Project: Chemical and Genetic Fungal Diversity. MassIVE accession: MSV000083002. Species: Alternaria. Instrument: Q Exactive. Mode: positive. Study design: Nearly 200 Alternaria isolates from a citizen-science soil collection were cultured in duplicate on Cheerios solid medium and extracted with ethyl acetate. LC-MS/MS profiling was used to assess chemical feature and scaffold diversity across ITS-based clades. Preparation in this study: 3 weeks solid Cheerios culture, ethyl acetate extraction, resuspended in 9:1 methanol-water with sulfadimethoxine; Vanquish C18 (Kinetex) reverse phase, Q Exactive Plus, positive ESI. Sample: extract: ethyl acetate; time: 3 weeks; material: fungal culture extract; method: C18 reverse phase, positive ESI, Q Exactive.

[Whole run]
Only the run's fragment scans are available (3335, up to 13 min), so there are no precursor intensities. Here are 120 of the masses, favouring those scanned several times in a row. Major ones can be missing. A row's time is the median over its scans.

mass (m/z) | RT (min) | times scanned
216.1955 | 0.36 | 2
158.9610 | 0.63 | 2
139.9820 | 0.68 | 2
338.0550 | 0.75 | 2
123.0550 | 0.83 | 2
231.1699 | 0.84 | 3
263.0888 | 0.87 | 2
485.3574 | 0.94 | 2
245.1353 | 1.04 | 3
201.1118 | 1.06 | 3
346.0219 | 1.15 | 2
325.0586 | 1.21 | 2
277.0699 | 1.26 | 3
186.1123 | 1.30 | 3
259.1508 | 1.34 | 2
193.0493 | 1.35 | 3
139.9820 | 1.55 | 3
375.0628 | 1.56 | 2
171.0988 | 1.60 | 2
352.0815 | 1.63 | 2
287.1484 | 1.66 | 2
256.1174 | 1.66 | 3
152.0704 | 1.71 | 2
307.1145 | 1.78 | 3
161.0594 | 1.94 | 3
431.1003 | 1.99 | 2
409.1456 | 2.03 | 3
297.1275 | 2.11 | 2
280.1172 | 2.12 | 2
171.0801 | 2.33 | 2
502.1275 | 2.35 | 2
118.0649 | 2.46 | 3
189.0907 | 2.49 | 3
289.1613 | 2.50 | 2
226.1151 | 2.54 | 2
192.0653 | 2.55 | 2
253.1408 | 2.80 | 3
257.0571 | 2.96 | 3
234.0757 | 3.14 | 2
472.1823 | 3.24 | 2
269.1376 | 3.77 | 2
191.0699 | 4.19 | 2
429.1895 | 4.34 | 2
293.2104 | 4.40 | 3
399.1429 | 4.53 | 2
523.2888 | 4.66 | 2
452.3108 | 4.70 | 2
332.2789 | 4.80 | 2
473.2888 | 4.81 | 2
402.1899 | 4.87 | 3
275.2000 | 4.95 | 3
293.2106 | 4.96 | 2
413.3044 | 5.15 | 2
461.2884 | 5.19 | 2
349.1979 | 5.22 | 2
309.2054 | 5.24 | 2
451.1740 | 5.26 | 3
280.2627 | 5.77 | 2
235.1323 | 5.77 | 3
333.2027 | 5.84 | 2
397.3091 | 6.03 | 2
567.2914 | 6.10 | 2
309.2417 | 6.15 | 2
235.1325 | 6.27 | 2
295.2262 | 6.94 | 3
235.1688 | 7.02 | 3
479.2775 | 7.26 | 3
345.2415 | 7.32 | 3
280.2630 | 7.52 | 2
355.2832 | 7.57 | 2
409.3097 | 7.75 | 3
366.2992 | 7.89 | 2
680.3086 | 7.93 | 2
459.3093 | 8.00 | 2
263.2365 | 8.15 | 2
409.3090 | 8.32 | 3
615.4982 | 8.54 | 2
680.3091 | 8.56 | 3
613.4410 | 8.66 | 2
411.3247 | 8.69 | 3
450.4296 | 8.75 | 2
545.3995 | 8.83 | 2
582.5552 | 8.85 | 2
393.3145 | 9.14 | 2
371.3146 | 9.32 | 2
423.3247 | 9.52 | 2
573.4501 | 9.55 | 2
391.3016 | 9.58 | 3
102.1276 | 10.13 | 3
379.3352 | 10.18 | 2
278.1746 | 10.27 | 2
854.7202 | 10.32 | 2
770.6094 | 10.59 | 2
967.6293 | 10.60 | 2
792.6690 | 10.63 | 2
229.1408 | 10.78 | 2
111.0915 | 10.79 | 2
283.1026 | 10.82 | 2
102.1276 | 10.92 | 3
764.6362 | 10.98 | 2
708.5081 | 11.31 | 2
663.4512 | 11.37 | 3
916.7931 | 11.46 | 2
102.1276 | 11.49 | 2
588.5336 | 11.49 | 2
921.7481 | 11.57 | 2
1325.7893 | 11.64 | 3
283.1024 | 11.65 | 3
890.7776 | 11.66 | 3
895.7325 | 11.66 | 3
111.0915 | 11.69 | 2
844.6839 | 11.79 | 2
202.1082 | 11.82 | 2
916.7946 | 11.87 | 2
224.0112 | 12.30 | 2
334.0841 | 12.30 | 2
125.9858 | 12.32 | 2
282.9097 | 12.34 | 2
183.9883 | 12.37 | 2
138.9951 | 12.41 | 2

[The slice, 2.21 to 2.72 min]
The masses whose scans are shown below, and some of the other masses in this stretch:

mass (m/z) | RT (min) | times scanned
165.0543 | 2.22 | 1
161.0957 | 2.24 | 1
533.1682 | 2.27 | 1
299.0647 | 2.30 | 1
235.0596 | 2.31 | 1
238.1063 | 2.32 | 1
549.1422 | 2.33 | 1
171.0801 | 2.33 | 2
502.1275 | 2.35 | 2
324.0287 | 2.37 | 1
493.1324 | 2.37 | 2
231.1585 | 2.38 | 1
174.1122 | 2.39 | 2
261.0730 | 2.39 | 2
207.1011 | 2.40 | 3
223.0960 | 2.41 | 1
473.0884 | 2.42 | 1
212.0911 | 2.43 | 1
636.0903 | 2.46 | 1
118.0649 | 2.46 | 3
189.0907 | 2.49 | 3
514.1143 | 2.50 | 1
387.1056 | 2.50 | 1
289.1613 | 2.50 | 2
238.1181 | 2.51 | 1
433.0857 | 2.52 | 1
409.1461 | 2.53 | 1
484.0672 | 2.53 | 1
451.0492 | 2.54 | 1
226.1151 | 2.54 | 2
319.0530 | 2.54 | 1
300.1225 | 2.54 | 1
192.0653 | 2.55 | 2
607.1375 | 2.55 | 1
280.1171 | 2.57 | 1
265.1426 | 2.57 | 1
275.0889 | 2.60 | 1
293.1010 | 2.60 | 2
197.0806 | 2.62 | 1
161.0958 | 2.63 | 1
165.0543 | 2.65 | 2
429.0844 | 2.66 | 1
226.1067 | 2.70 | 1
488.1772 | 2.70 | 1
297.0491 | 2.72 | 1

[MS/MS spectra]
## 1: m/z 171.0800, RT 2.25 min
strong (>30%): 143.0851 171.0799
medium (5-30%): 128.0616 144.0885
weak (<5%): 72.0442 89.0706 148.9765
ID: The ion is C12H11O+. (p = 1.00).
Peaks:
- m/z 128.0616 C10H8+•
- m/z 143.0851 C11H11+ loss of CO
- m/z 171.0799 C12H11O+ (precursor)

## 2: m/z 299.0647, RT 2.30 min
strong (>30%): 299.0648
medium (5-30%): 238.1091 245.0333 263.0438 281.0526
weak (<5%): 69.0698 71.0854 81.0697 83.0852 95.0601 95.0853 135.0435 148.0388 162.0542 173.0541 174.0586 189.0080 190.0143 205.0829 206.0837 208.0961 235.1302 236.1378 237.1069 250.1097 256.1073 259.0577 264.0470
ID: Best ion formula, uncertain: C11H17NaO6P+. (p = 0.57).
Peaks:
- m/z 69.0698 C5H9+
- m/z 71.0854 C5H11+
- m/z 81.0697 C6H9+
- m/z 83.0852 C6H11+
- m/z 95.0853 C7H11+
- m/z 135.0435 C8H7O2+
- m/z 205.0829 C10H14NaO3+ loss of CH3O3P
- m/z 299.0648 C11H17NaO6P+ (precursor)

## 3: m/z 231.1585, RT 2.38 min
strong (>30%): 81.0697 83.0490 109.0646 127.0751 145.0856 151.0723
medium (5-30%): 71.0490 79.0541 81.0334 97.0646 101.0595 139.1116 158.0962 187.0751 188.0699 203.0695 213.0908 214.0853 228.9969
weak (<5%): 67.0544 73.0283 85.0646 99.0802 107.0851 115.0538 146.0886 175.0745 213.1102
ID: The ion is C12H23O4+. (p = 1.00).
Peaks:
- m/z 67.0544 C5H7+
- m/z 71.0490 C4H7O+
- m/z 73.0283 C3H5O2+
- m/z 79.0541 C6H7+
- m/z 81.0334 C5H5O+
- m/z 81.0697 C6H9+
- m/z 83.0490 C5H7O+
- m/z 85.0646 C5H9O+
- m/z 97.0646 C6H9O+
- m/z 99.0802 C6H11O+
- m/z 101.0595 C5H9O2+
- m/z 107.0851 C8H11+
- m/z 109.0646 C7H9O+
- m/z 115.0538 C9H7+
- m/z 127.0751 C7H11O2+
- m/z 139.1116 C9H15O+ loss of C3H8O3
- m/z 145.0856 C7H13O3+ loss of C5H10O

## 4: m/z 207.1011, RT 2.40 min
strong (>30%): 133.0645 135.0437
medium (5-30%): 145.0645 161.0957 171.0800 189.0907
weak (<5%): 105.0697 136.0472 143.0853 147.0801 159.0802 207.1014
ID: The ion is C12H15O3+. (p = 1.00).
Peaks:
- m/z 133.0645 C9H9O+ loss of C3H6O2
- m/z 135.0437 C8H7O2+ loss of C4H8O
- m/z 143.0853 C11H11+ loss of CH2O2 + H2O
- m/z 145.0645 C10H9O+ loss of C2H6O2
- m/z 161.0957 C11H13O+ loss of CH2O2
- m/z 171.0800 C12H11O+ loss of 2 H2O
- m/z 189.0907 C12H13O2+ loss of H2O
- m/z 207.1014 C12H15O3+ (precursor)

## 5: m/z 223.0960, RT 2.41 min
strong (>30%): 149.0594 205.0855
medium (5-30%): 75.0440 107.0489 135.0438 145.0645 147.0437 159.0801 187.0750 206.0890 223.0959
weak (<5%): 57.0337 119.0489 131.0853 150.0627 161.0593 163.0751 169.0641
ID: Ion C12H15O4+, likely [M+H]+ of C12H14O4; structure open. (p = 0.96).
Peaks:
- m/z 75.0440 C3H7O2+
- m/z 107.0489 C7H7O+
- m/z 135.0438 C8H7O2+ loss of C4H8O2
- m/z 145.0645 C10H9O+ loss of C2H6O3
- m/z 147.0437 C9H7O2+ loss of C3H8O2
- m/z 149.0594 C9H9O2+ loss of C3H6O2
- m/z 159.0801 C11H11O+ loss of CH2O2 + H2O
- m/z 161.0593 C10H9O2+ loss of C2H6O2
- m/z 187.0750 C12H11O2+ loss of 2 H2O
- m/z 205.0855 C12H13O3+ loss of H2O
- m/z 223.0959 C12H15O4+ (precursor)

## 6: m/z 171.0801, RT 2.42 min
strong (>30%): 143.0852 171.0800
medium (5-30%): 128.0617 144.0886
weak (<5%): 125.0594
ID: The ion is C12H11O+. (p = 1.00).
Peaks:
- m/z 128.0617 C10H8+•
- m/z 143.0852 C11H11+ loss of CO
- m/z 171.0800 C12H11O+ (precursor)

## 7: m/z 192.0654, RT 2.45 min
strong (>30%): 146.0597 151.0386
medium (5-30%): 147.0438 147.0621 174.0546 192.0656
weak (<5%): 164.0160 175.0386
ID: The ion is C10H10NO3+. (p = 1.00).
Peaks:
- m/z 146.0597 C9H8NO+ loss of CH2O2
- m/z 147.0438 C9H7O2+ loss of CH3NO
- m/z 151.0386 C8H7O3+ loss of C2H3N
- m/z 174.0546 C10H8NO2+ loss of H2O
- m/z 192.0656 C10H10NO3+ (precursor)

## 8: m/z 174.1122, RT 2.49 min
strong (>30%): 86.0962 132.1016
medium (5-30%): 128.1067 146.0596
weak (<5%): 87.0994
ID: Neutral formula C8H15NO3 ([M+H]+); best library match N-acetyl-l-leucine, SMILES CC(=O)NC(CC(C)C)C(=O)O. Ambiguous: N-Acetyl-D-allo-isoleucine (CCC(C)C(N=C(C)O)C(=O)O) fits too.
Peaks:
- m/z 86.0962 C5H12N+ loss of C3H4O3
- m/z 128.1067 C7H14NO+ loss of CH2O2
- m/z 132.1016 C6H14NO2+ loss of C2H2O

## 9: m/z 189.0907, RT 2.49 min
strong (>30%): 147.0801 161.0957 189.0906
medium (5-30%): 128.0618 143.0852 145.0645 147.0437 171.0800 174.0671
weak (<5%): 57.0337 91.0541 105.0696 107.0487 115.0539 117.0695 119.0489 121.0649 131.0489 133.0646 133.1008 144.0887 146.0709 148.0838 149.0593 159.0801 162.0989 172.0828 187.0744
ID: The ion is C12H13O2+. (p = 1.00).
Peaks:
- m/z 57.0337 C3H5O+
- m/z 105.0696 C8H9+ loss of C4H4O2
- m/z 107.0487 C7H7O+ loss of C5H6O
- m/z 128.0618 C10H8+•
- m/z 131.0489 C9H7O+ loss of C3H6O
- m/z 133.0646 C9H9O+ loss of C3H4O
- m/z 133.1008 C10H13+ loss of C2O2
- m/z 143.0852 C11H11+ loss of CH2O2
- m/z 145.0645 C10H9O+ loss of C2H4O
- m/z 147.0437 C9H7O2+ loss of C3H6
- m/z 147.0801 C10H11O+ loss of C2H2O
- m/z 149.0593 C9H9O2+ loss of C3H4
- m/z 159.0801 C11H11O+ loss of CH2O
- m/z 161.0957 C11H13O+ loss of CO
- m/z 171.0800 C12H11O+ loss of H2O
- m/z 174.0671 C11H10O2+•
- m/z 189.0906 C12H13O2+ (precursor)

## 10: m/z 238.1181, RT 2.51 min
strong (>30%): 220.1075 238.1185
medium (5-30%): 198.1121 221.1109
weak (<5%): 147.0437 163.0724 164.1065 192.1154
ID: Best ion formula, uncertain: C11H16N3O3+. (p = 0.51).
Peaks:
- m/z 147.0437 C9H7O2+ loss of C2H9N3O
- m/z 164.1065 C10H14NO+ loss of CH2N2O2
- m/z 198.1121 C10H16NO3+ loss of CN2
- m/z 220.1075 C11H14N3O2+ loss of H2O
- m/z 238.1185 C11H16N3O3+ (precursor)

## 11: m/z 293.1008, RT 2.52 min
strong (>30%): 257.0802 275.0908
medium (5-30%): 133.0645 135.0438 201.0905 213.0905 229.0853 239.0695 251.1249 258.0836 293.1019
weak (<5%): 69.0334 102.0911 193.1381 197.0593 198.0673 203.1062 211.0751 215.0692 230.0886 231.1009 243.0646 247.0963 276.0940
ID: [M+H]+ of C15H16O6. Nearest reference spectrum Altenuene, c1c(OC)cc(O)c2c1C1=CC(O)C(O)CC1(C)OC2=O; the fit is partial, so an isomer is as likely.
Peaks:
- m/z 69.0334 C4H5O+
- m/z 197.0593 C13H9O2+
- m/z 201.0905 C13H13O2+ loss of C2H4O4
- m/z 203.1062 C13H15O2+ loss of C2H2O4
- m/z 211.0751 C14H11O2+
- m/z 213.0905 C14H13O2+ loss of CH4O4
- m/z 215.0692 C13H11O3+ loss of C2H6O3
- m/z 229.0853 C14H13O3+ loss of CH2O2 + H2O
- m/z 231.1009 C14H15O3+ loss of CH2O3
- m/z 239.0695 C15H11O3+ loss of 3 H2O
- m/z 257.0802 C15H13O4+ loss of 2 H2O
- m/z 275.0908 C15H15O5+ loss of H2O
- m/z 293.1019 C15H17O6+ (precursor)

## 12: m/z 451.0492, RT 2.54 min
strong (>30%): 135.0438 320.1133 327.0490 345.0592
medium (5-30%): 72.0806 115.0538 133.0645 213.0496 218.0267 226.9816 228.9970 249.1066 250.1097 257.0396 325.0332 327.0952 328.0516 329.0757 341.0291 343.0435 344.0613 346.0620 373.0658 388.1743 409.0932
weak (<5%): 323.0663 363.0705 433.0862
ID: Low-mass fragments fit 115.0538 C9H7+, 72.0806 C4H10N+. Formula: undetermined. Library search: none.

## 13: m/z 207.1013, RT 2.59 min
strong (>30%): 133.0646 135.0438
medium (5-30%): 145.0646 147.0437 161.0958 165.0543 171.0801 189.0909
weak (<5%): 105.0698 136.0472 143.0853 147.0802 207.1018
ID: The ion is C12H15O3+. (p = 1.00).
Peaks:
- m/z 133.0646 C9H9O+ loss of C3H6O2
- m/z 135.0438 C8H7O2+ loss of C4H8O
- m/z 143.0853 C11H11+ loss of CH2O2 + H2O
- m/z 145.0646 C10H9O+ loss of C2H6O2
- m/z 147.0437 C9H7O2+ loss of C3H8O
- m/z 147.0802 C10H11O+ loss of C2H4O2
- m/z 161.0958 C11H13O+ loss of CH2O2
- m/z 165.0543 C9H9O3+ loss of C3H6
- m/z 171.0801 C12H11O+ loss of 2 H2O
- m/z 189.0909 C12H13O2+ loss of H2O
- m/z 207.1018 C12H15O3+ (precursor)
Candidates for C12H16O4 [M+H-H2O]+, with the chance of each:
- 0.10 1-(1,3-Dihydro-4-hydroxy-1-isobenzofuran, CC(O)C(O)CC1OCc2c(O)cccc21
- 0.90 not listed

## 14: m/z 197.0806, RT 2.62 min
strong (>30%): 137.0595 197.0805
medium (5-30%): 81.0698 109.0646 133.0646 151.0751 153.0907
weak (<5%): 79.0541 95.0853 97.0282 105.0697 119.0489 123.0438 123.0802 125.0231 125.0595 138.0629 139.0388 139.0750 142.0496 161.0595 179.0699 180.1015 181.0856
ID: The ion is C10H13O4+. (p = 1.00).
Peaks:
- m/z 81.0698 C6H9+
- m/z 95.0853 C7H11+
- m/z 105.0697 C8H9+ loss of C2H4O4
- m/z 109.0646 C7H9O+ loss of C3H4O3
- m/z 123.0802 C8H11O+ loss of C2H2O3
- m/z 125.0231 C6H5O3+ loss of C4H8O
- m/z 133.0646 C9H9O+ loss of CH2O2 + H2O
- m/z 137.0595 C8H9O2+ loss of C2H4O2
- m/z 151.0751 C9H11O2+ loss of CH2O2
- m/z 153.0907 C9H13O2+ loss of CO2
- m/z 179.0699 C10H11O3+ loss of H2O
- m/z 197.0805 C10H13O4+ (precursor)

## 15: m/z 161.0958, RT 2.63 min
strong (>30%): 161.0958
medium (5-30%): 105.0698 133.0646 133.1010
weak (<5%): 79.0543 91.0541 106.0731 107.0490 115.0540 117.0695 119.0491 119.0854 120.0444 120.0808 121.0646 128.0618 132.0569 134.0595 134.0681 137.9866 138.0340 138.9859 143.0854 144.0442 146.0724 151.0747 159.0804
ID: The ion is C11H13O+. (p = 1.00).
Peaks:
- m/z 91.0541 C7H7+ loss of C4H6O
- m/z 105.0698 C8H9+ loss of C3H4O
- m/z 107.0490 C7H7O+ loss of C4H6
- m/z 115.0540 C9H7+ loss of C2H6O
- m/z 119.0491 C8H7O+ loss of C3H6
- m/z 119.0854 C9H11+ loss of C2H2O
- m/z 121.0646 C8H9O+ loss of C3H4
- m/z 133.0646 C9H9O+ loss of C2H4
- m/z 133.1010 C10H13+ loss of CO
- m/z 146.0724 C10H10O+•
- m/z 161.0958 C11H13O+ (precursor)

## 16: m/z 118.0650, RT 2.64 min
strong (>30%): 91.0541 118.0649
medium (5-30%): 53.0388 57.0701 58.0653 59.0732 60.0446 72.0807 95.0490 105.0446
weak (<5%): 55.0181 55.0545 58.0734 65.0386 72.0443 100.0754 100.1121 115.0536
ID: The ion is C8H8N+. (p = 1.00).
Peaks:
- m/z 53.0388 C4H5+ loss of C4H3N
- m/z 91.0541 C7H7+ loss of HCN
- m/z 118.0649 C8H8N+ (precursor)

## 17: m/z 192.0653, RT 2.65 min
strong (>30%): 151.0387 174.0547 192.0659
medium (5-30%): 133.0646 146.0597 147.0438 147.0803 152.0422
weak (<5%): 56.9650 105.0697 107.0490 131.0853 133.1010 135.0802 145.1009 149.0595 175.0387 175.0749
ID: Best ion formula, uncertain: C10H10NO3+. (p = 0.82).
Peaks:
- m/z 133.0646 C9H9O+ loss of CHNO2
- m/z 146.0597 C9H8NO+ loss of CH2O2
- m/z 147.0438 C9H7O2+ loss of CH3NO
- m/z 149.0595 C9H9O2+ loss of HNCO
- m/z 151.0387 C8H7O3+ loss of C2H3N
- m/z 174.0547 C10H8NO2+ loss of H2O
- m/z 192.0659 C10H10NO3+ (precursor)

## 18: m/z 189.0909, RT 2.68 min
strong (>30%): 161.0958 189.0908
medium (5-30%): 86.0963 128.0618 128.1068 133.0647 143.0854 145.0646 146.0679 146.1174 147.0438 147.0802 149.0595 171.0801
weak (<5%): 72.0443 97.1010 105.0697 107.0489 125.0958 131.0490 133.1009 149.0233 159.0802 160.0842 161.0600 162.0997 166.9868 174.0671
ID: Formula only (level 4): ion C12H13O2+; adduct uncertain.
Peaks:
- m/z 105.0697 C8H9+ loss of C4H4O2
- m/z 107.0489 C7H7O+ loss of C5H6O
- m/z 128.0618 C10H8+•
- m/z 131.0490 C9H7O+ loss of C3H6O
- m/z 133.0647 C9H9O+ loss of C3H4O
- m/z 133.1009 C10H13+ loss of C2O2
- m/z 143.0854 C11H11+ loss of CH2O2
- m/z 145.0646 C10H9O+ loss of C2H4O
- m/z 147.0438 C9H7O2+ loss of C3H6
- m/z 147.0802 C10H11O+ loss of C2H2O
- m/z 149.0595 C9H9O2+ loss of C3H4
- m/z 159.0802 C11H11O+ loss of CH2O
- m/z 161.0600 C10H9O2+ loss of C2H4
- m/z 161.0958 C11H13O+ loss of CO
- m/z 171.0801 C12H11O+ loss of H2O
- m/z 189.0908 C12H13O2+ (precursor)

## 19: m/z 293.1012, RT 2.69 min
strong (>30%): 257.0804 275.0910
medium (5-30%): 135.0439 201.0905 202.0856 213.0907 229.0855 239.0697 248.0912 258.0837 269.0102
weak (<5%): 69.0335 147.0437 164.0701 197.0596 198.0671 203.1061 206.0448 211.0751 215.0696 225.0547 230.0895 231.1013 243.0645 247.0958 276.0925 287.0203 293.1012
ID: Tentative: Altenuene (C15H16O6, [M+H]+), COc1cc(O)c2c(c1)C1=CC(O)C(O)CC1(C)OC2=O, or a close isomer.
Peaks:
- m/z 69.0335 C4H5O+
- m/z 197.0596 C13H9O2+
- m/z 201.0905 C13H13O2+ loss of C2H4O4
- m/z 203.1061 C13H15O2+ loss of C2H2O4
- m/z 211.0751 C14H11O2+
- m/z 213.0907 C14H13O2+ loss of CH4O4
- m/z 215.0696 C13H11O3+ loss of C2H6O3
- m/z 225.0547 C14H9O3+
- m/z 229.0855 C14H13O3+ loss of CH2O2 + H2O
- m/z 231.1013 C14H15O3+ loss of CH2O3
- m/z 239.0697 C15H11O3+ loss of 3 H2O
- m/z 257.0804 C15H13O4+ loss of 2 H2O
- m/z 275.0910 C15H15O5+ loss of H2O
- m/z 293.1012 C15H17O6+ (precursor)

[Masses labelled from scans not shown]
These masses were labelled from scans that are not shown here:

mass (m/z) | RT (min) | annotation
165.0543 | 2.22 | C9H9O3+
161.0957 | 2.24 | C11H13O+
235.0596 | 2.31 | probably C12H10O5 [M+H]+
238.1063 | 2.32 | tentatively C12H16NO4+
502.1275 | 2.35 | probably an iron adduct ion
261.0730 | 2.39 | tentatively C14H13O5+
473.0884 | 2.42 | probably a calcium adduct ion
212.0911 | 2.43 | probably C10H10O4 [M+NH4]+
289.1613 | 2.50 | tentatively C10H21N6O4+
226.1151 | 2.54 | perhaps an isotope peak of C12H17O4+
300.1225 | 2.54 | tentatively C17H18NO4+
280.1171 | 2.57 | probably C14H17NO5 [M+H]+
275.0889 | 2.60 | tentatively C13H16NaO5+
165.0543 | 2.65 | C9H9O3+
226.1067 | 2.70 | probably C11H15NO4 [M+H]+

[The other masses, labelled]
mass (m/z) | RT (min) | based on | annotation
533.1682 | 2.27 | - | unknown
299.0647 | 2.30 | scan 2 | tentatively C11H17NaO6P+
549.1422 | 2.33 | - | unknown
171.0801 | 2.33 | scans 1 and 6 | C12H11O+
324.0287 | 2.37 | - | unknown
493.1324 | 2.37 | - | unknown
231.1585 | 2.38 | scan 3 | C12H23O4+
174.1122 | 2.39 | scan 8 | putatively N-acetyl-l-leucine or an isomer, C8H15NO3 [M+H]+
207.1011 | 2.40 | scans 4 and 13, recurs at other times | C12H15O3+ (perhaps background, or a peak's tail)
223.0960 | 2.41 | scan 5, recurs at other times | probably C12H14O4 [M+H]+ (perhaps background, or a peak's tail)
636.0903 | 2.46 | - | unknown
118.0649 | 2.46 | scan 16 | C8H8N+
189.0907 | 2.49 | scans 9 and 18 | C12H13O2+
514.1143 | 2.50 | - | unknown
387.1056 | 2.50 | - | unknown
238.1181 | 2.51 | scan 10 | tentatively C11H16N3O3+
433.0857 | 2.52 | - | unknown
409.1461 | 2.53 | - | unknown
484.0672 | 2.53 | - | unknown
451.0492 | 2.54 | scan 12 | unknown
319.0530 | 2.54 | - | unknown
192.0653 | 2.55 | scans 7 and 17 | C10H10NO3+
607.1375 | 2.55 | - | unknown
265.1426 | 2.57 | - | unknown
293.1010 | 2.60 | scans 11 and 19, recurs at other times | tentatively Altenuene or an isomer, C15H16O6 [M+H]+ (perhaps background, or a peak's tail)
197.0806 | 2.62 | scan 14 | C10H13O4+
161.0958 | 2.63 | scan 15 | C11H13O+
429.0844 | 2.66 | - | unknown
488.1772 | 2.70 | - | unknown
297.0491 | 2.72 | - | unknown